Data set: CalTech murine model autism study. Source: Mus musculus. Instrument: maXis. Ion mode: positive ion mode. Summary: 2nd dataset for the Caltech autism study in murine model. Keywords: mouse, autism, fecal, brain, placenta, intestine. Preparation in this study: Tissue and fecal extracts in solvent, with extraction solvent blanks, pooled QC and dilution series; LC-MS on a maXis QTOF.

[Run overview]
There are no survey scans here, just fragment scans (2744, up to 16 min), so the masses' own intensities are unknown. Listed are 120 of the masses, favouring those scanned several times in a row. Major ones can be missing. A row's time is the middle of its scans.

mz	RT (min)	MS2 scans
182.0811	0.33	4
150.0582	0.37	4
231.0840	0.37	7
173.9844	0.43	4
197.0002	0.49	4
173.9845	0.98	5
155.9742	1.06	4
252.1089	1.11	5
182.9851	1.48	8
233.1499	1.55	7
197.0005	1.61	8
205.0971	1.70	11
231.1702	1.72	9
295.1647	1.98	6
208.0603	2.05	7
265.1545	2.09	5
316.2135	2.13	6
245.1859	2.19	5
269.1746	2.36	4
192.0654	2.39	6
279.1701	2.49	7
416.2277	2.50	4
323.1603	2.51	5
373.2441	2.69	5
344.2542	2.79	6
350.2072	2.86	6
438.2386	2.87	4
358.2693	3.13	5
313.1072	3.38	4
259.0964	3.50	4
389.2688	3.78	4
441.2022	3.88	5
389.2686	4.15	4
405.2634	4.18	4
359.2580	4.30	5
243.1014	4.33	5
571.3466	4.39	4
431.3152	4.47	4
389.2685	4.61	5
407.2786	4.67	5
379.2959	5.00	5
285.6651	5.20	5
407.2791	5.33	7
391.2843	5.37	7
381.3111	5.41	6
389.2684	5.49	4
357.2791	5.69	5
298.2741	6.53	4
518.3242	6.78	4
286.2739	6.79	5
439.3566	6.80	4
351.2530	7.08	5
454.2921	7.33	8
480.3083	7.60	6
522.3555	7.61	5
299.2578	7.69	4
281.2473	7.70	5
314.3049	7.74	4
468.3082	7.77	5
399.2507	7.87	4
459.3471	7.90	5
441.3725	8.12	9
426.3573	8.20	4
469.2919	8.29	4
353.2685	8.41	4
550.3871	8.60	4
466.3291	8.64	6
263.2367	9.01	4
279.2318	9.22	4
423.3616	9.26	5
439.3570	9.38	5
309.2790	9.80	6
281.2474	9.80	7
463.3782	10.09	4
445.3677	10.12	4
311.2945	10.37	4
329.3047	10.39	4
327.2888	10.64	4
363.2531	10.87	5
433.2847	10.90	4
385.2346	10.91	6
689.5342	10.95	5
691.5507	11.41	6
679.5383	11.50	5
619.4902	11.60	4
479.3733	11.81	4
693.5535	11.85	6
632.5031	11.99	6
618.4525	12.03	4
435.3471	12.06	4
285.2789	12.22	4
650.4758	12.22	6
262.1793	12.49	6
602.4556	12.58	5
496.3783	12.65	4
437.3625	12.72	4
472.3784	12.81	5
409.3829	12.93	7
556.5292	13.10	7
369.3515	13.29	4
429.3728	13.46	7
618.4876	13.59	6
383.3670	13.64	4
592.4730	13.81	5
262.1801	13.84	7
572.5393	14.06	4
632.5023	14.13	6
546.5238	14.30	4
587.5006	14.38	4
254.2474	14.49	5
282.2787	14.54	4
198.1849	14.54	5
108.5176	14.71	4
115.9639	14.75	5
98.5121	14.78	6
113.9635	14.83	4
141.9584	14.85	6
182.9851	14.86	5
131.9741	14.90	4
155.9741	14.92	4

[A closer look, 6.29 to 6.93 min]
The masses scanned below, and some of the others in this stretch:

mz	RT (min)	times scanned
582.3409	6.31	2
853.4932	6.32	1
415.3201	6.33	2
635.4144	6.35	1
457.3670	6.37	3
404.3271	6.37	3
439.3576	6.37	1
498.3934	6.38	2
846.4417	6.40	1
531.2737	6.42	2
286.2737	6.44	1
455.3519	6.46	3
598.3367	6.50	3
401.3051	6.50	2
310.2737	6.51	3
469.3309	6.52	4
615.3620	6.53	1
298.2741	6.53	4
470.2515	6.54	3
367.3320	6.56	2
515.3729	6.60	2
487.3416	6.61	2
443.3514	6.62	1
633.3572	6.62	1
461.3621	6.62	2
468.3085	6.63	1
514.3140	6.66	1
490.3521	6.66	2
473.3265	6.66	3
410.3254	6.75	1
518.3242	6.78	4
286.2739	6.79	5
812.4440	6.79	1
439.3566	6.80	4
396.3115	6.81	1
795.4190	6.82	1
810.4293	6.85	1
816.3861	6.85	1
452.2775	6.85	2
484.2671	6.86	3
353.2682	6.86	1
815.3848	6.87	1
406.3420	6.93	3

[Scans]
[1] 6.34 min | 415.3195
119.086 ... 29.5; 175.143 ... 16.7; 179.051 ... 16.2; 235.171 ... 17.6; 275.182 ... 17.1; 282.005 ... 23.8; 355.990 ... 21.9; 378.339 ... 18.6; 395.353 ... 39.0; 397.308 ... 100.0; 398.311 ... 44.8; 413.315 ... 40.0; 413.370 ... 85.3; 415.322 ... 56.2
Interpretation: Ion formula C27H43O3+; adduct and structure open. A better scan would help confirm this. Some main peaks are unassigned, so the spectrum may be mixed.

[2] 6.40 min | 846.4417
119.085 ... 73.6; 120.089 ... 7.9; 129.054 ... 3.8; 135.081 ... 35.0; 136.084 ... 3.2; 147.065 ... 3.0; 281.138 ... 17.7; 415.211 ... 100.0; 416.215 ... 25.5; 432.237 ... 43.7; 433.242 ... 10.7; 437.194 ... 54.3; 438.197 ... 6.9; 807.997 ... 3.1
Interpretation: By mass alone: 135.081 C9H11O+, 119.085 C9H11+.

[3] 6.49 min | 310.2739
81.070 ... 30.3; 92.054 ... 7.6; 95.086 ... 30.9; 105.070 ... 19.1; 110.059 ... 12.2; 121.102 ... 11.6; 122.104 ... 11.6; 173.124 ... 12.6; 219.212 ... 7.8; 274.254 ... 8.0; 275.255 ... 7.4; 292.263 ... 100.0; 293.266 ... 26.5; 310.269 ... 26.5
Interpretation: Ion formula C19H36NO2+; adduct and structure open.
Assigned peaks:
- 81.070 C6H9+
- 95.086 C7H11+
- 105.070 C8H9+
- 292.263 C19H34NO+ (H2O lost)

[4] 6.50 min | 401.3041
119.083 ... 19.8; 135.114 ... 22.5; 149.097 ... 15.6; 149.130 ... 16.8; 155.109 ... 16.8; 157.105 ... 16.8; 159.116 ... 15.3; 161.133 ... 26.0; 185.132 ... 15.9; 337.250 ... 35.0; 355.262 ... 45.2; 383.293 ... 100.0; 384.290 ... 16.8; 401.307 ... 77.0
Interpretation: Precursor loses H2O to 383.293, C2H6O to 355.262. By mass alone: 159.116 C12H15+.

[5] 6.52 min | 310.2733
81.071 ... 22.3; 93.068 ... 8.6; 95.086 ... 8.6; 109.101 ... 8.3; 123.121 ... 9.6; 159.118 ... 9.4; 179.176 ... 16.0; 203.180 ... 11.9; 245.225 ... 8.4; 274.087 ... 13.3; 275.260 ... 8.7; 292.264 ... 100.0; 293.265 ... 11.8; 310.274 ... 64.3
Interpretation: Ion formula C19H36NO2+; adduct and structure open.
Assigned peaks:
- 81.071 C6H9+
- 95.086 C7H11+
- 109.101 C8H13+
- 245.225 C18H29+
- 292.264 C19H34NO+ (H2O lost)
- 310.274 C19H36NO2+ (precursor)

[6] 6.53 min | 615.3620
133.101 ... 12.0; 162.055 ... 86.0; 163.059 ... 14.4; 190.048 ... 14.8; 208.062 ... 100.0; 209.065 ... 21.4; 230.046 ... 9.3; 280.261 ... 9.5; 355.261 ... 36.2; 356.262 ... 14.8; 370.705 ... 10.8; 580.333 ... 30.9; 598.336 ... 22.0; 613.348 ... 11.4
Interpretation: Precursor loses NH3 to 598.336. By mass alone: 133.101 C10H13+.

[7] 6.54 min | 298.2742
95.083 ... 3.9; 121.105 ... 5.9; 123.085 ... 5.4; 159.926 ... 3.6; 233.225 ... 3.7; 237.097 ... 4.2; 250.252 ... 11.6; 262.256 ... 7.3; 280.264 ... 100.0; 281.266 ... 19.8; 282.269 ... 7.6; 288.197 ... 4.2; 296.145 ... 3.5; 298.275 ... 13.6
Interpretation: C18H36NO2+; most likely C18H35NO2 as [M+H]+. No structure assigned. A better scan would help confirm this.
Assigned peaks:
- 250.252 C17H32N+ (CH4O2 lost)
- 280.264 C18H34NO+ (H2O lost)
- 298.275 C18H36NO2+ (precursor)

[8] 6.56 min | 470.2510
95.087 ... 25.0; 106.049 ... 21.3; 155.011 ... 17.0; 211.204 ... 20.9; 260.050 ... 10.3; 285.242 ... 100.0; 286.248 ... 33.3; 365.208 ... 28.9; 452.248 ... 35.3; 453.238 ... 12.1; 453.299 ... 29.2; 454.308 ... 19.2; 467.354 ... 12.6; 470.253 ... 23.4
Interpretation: Tentatively the lipid LPS 14:0 (C20H40NO9P, [M+H]+).
Assigned peaks:
- 106.049 C3H8NO3+
- 155.011 C3H8O5P+
- 211.204 C14H27O+
- 285.242 C17H33O3+ (C3H8NO6P lost)
- 365.208 C17H34O6P+ (C3H7NO3 lost)
- 470.253 C20H41NO9P+ (precursor)

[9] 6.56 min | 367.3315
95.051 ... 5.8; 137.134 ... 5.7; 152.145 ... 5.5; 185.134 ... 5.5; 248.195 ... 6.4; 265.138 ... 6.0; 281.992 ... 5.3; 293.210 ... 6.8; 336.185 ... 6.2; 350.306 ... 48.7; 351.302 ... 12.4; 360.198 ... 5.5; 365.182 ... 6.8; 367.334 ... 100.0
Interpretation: Best ion formula, uncertain: C22H43N2O2+.

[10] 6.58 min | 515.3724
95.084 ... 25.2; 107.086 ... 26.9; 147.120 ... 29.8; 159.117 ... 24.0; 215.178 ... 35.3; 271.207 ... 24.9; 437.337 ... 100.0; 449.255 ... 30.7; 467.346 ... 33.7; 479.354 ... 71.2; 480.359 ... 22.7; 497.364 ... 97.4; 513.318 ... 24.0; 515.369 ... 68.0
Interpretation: By mass alone: 159.117 C12H15+, 107.086 C8H11+.

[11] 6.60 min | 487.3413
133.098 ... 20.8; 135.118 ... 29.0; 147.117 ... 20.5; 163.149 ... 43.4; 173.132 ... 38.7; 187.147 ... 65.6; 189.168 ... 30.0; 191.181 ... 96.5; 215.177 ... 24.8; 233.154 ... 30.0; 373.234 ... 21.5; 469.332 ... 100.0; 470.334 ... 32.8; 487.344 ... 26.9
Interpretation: Ion formula C30H47O5+; adduct and structure open. A better scan would help confirm this.

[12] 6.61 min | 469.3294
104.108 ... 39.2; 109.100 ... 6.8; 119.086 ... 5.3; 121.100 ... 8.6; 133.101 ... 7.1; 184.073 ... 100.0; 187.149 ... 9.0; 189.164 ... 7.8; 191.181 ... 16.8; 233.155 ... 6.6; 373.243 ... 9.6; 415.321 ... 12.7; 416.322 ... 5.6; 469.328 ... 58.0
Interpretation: By mass alone: 133.101 C10H13+, 119.086 C9H11+.

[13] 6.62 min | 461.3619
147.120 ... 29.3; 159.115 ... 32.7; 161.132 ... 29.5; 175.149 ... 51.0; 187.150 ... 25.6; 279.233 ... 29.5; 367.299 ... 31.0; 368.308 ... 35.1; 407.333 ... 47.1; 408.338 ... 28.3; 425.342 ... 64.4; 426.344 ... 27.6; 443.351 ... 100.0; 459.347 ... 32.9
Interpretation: C29H49O4+; most likely C29H48O4 as [M+H]+. No structure assigned.

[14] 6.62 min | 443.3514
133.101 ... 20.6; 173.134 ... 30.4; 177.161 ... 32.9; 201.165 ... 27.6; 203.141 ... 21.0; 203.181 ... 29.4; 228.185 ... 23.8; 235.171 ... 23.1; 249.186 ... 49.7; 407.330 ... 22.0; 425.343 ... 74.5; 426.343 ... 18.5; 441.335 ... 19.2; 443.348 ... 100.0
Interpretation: Precursor loses 2 H2O to 407.330. By mass alone: 133.101 C10H13+.

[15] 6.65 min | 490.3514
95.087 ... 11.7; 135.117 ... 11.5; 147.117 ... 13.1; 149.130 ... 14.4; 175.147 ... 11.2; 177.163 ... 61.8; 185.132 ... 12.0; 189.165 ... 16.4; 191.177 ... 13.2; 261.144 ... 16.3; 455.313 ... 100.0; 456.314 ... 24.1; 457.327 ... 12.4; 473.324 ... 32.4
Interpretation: Precursor loses NH3 to 473.324. By mass alone: 147.117 C11H15+, 135.117 C10H15+.

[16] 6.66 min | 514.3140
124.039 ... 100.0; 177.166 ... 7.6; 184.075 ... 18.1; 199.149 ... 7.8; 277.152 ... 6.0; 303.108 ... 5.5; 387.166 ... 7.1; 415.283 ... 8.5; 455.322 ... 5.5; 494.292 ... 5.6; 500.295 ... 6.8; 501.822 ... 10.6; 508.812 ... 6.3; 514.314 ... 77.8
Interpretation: Best ion formula, uncertain: C28H45NNaO6+.
Assigned peaks:
- 124.039 C6H6NO2+
- 184.075 C12H10NO+
- 415.283 C26H39O4+ (C2H6NNaO2 lost)
- 514.314 C28H45NNaO6+ (precursor)

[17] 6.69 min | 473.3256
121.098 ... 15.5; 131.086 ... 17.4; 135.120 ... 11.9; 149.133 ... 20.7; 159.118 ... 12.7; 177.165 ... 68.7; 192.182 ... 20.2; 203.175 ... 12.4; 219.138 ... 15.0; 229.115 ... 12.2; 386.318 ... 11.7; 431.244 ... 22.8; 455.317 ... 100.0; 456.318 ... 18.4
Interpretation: Ion formula C29H45O5+; adduct and structure open.

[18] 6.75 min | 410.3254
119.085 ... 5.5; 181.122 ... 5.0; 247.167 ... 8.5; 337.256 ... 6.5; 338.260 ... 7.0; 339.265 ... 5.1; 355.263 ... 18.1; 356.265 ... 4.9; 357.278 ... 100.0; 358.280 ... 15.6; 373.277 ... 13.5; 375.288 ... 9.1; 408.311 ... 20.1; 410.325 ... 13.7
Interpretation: Likely ChenoDeoxyCholic acid, CC(CCC(=O)O)C1CCC2C3C(O)CC4CC(O)CCC4(C)C3CCC12C or a close isomer (C24H40O4, [M+NH4]+).
Assigned peaks:
- 119.085 C9H11+
- 181.122 C11H17O2+
- 357.278 C24H37O2+ (2 H2O + NH3 lost)
- 375.288 C24H39O3+ (H2O + NH3 lost)
- 410.325 C24H44NO4+ (precursor)

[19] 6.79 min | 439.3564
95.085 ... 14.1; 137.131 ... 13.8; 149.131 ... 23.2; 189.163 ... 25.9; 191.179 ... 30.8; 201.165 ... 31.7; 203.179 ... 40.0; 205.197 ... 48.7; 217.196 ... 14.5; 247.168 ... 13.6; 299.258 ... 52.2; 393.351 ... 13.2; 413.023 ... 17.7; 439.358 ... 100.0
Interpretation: Ion formula C30H47O2+; adduct and structure open.

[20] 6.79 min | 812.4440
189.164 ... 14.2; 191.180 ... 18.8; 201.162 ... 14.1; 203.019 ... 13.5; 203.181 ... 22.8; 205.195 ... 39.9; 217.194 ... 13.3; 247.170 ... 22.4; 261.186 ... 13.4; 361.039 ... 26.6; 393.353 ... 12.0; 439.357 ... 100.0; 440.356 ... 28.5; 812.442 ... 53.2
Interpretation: Tentatively Betavulgaroside IV, CC1(C)CCC2(C(=O)O)CCC3(C)C(=CCC4C5(C)CCC(OC6OC(C(=O)O)C(O)C(OC(OCC(=O)O)C(O)C(=O)O)C6O)C(C)(C)C5CCC43C)C2C1 or a related isomer (C41H62O15, [M+NH4]+). Likely class: Prenol lipids.
Assigned peaks:
- 189.164 C14H21+
- 191.180 C14H23+
- 203.019 C7H7O7+
- 205.195 C15H25+
- 247.170 C16H23O2+
- 361.039 C13H13O12+
- 439.357 C30H47O2+
Possible structures for C41H62O15 [M+NH4]+ (probability):
- Betavulgaroside IV, CC1(C)CCC2(C(=O)O)CCC3(C)C(=CCC4C5(C)CCC(OC6OC(C(=O)O)C(O)C(OC(OCC(=O)O)C(O)C(=O)O)C6O)C(C)(C)C5CCC43C)C2C1 (0.43)
- CC1C(OC2OC(C(=O)O)C(O)C(O)C2OC2OC(C(=O)O)C(O)C(O)C2O)CCC2(C)C1CCC1(C)C2CC=C2C3CC(C)(C(=O)O)CCC3(C)CCC21C (0.07)
- other (0.50)

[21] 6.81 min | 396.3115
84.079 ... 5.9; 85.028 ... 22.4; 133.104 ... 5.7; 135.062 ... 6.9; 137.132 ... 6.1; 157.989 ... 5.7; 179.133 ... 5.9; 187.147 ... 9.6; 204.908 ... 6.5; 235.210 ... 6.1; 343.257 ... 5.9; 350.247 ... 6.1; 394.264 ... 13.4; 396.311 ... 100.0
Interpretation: Best ion formula, uncertain: C23H42NO4+. A better scan would help confirm this.

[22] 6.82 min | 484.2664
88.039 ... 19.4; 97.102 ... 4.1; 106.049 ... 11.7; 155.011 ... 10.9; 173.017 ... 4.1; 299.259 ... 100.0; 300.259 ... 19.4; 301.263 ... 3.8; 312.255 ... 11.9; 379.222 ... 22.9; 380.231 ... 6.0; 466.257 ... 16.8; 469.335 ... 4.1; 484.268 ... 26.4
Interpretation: Ion formula C21H43NO9P+; adduct and structure open. A better scan would help confirm this.

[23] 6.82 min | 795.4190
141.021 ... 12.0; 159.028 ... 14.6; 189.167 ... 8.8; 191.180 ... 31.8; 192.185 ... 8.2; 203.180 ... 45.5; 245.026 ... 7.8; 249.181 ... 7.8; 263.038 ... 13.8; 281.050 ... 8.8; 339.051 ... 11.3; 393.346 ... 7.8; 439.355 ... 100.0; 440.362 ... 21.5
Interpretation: Comes out with scan 20, and together they fit one molecule, C41H62O15, as [M+NH4]+ there and [M+H]+ here. The ion is then C41H63O15+.
Assigned peaks:
- 191.180 C14H23+
- 281.050 C9H13O10+
- 439.355 C30H47O2+
Possible structures for C41H62O15 [M+H]+ (probability):
- Betavulgaroside IV, CC1(C)CCC2(C(=O)O)CCC3(C)C(=CCC4C5(C)CCC(OC6OC(C(=O)O)C(O)C(OC(OCC(=O)O)C(O)C(=O)O)C6O)C(C)(C)C5CCC43C)C2C1 (0.24)
- CC1C(OC2OC(C(=O)O)C(O)C(O)C2OC2OC(C(=O)O)C(O)C(O)C2O)CCC2(C)C1CCC1(C)C2CC=C2C3CC(C)(C(=O)O)CCC3(C)CCC21C (0.04)
- other (0.72)

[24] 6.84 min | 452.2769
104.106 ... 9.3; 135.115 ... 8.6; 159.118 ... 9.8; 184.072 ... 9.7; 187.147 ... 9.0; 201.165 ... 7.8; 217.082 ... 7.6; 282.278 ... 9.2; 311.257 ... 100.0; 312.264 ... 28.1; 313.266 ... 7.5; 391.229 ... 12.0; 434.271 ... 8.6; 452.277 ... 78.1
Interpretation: Ion formula C21H43NO7P+; adduct and structure open. Likely class: Glycerophospholipids.
Assigned peaks:
- 104.106 C5H14NO+
- 282.278 C18H36NO+ (C3H7O6P lost)
- 311.257 C19H35O3+ (C2H8NO4P lost)
- 452.277 C21H43NO7P+ (precursor)

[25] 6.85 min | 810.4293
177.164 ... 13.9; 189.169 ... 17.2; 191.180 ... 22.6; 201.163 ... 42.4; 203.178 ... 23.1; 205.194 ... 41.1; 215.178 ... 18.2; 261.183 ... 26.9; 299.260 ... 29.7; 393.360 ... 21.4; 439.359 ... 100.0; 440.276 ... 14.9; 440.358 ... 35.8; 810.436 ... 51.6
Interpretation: Not annotated.

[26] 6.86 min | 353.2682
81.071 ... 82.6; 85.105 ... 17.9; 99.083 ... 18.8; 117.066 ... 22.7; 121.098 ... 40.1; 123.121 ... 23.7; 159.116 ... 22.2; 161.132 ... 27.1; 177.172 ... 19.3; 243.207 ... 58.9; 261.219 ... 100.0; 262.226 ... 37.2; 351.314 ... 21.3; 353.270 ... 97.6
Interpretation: Ion formula C21H37O4+; adduct and structure open. Some main peaks are unassigned, so the spectrum may be mixed.

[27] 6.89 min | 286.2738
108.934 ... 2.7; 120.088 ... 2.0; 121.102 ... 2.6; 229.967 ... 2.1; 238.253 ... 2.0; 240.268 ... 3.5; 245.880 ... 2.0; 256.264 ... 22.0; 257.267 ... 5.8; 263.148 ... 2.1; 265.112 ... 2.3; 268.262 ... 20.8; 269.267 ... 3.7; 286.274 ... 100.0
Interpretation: Ion formula C17H36NO2+; adduct and structure open. A better scan would help confirm this.

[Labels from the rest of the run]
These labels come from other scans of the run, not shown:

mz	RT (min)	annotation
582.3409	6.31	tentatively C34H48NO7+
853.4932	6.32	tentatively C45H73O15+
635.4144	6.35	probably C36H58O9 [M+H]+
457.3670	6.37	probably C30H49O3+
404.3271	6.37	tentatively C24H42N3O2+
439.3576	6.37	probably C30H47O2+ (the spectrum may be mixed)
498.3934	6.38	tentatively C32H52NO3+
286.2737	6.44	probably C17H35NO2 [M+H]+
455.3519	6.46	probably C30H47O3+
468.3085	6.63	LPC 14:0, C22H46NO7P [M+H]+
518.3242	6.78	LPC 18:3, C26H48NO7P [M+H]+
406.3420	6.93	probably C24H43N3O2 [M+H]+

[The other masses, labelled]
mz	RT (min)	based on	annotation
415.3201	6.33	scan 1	probably C27H43O3+ (the spectrum may be mixed)
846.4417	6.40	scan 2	unknown
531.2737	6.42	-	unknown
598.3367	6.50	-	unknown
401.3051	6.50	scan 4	unknown
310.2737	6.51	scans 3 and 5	C19H36NO2+
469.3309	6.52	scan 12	unknown
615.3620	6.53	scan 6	unknown
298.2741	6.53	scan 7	probably C18H35NO2 [M+H]+
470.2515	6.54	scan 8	tentatively LPS 14:0, C20H40NO9P [M+H]+
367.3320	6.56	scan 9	tentatively C22H43N2O2+
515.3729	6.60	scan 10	unknown
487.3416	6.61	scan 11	probably C30H47O5+
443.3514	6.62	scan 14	unknown
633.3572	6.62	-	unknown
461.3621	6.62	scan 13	probably C29H48O4 [M+H]+
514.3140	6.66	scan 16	tentatively C28H45NNaO6+
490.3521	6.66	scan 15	unknown
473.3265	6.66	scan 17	probably C29H45O5+
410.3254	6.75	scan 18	likely ChenoDeoxyCholic acid or an isomer, C24H40O4 [M+NH4]+
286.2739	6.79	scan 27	probably C17H36NO2+
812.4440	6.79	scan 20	tentatively Betavulgaroside IV or an isomer, C41H62O15 [M+NH4]+
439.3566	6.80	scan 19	probably C30H47O2+
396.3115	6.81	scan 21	tentatively C23H42NO4+
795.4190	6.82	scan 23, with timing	probably [M+H]+ of the molecule that gives 812.4440 (tentatively Betavulgaroside IV or an isomer)
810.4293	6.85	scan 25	unknown
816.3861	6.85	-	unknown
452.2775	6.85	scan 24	C21H43NO7P+
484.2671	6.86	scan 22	probably C21H43NO9P+
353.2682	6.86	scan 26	probably C21H37O4+ (the spectrum may be mixed)
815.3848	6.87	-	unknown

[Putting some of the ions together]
- At 6.79 min, 2 masses probably come from one molecule, tentatively Betavulgaroside IV or an isomer (C41H62O15): 812.4440 [M+NH4]+ and 795.4190 [M+H]+.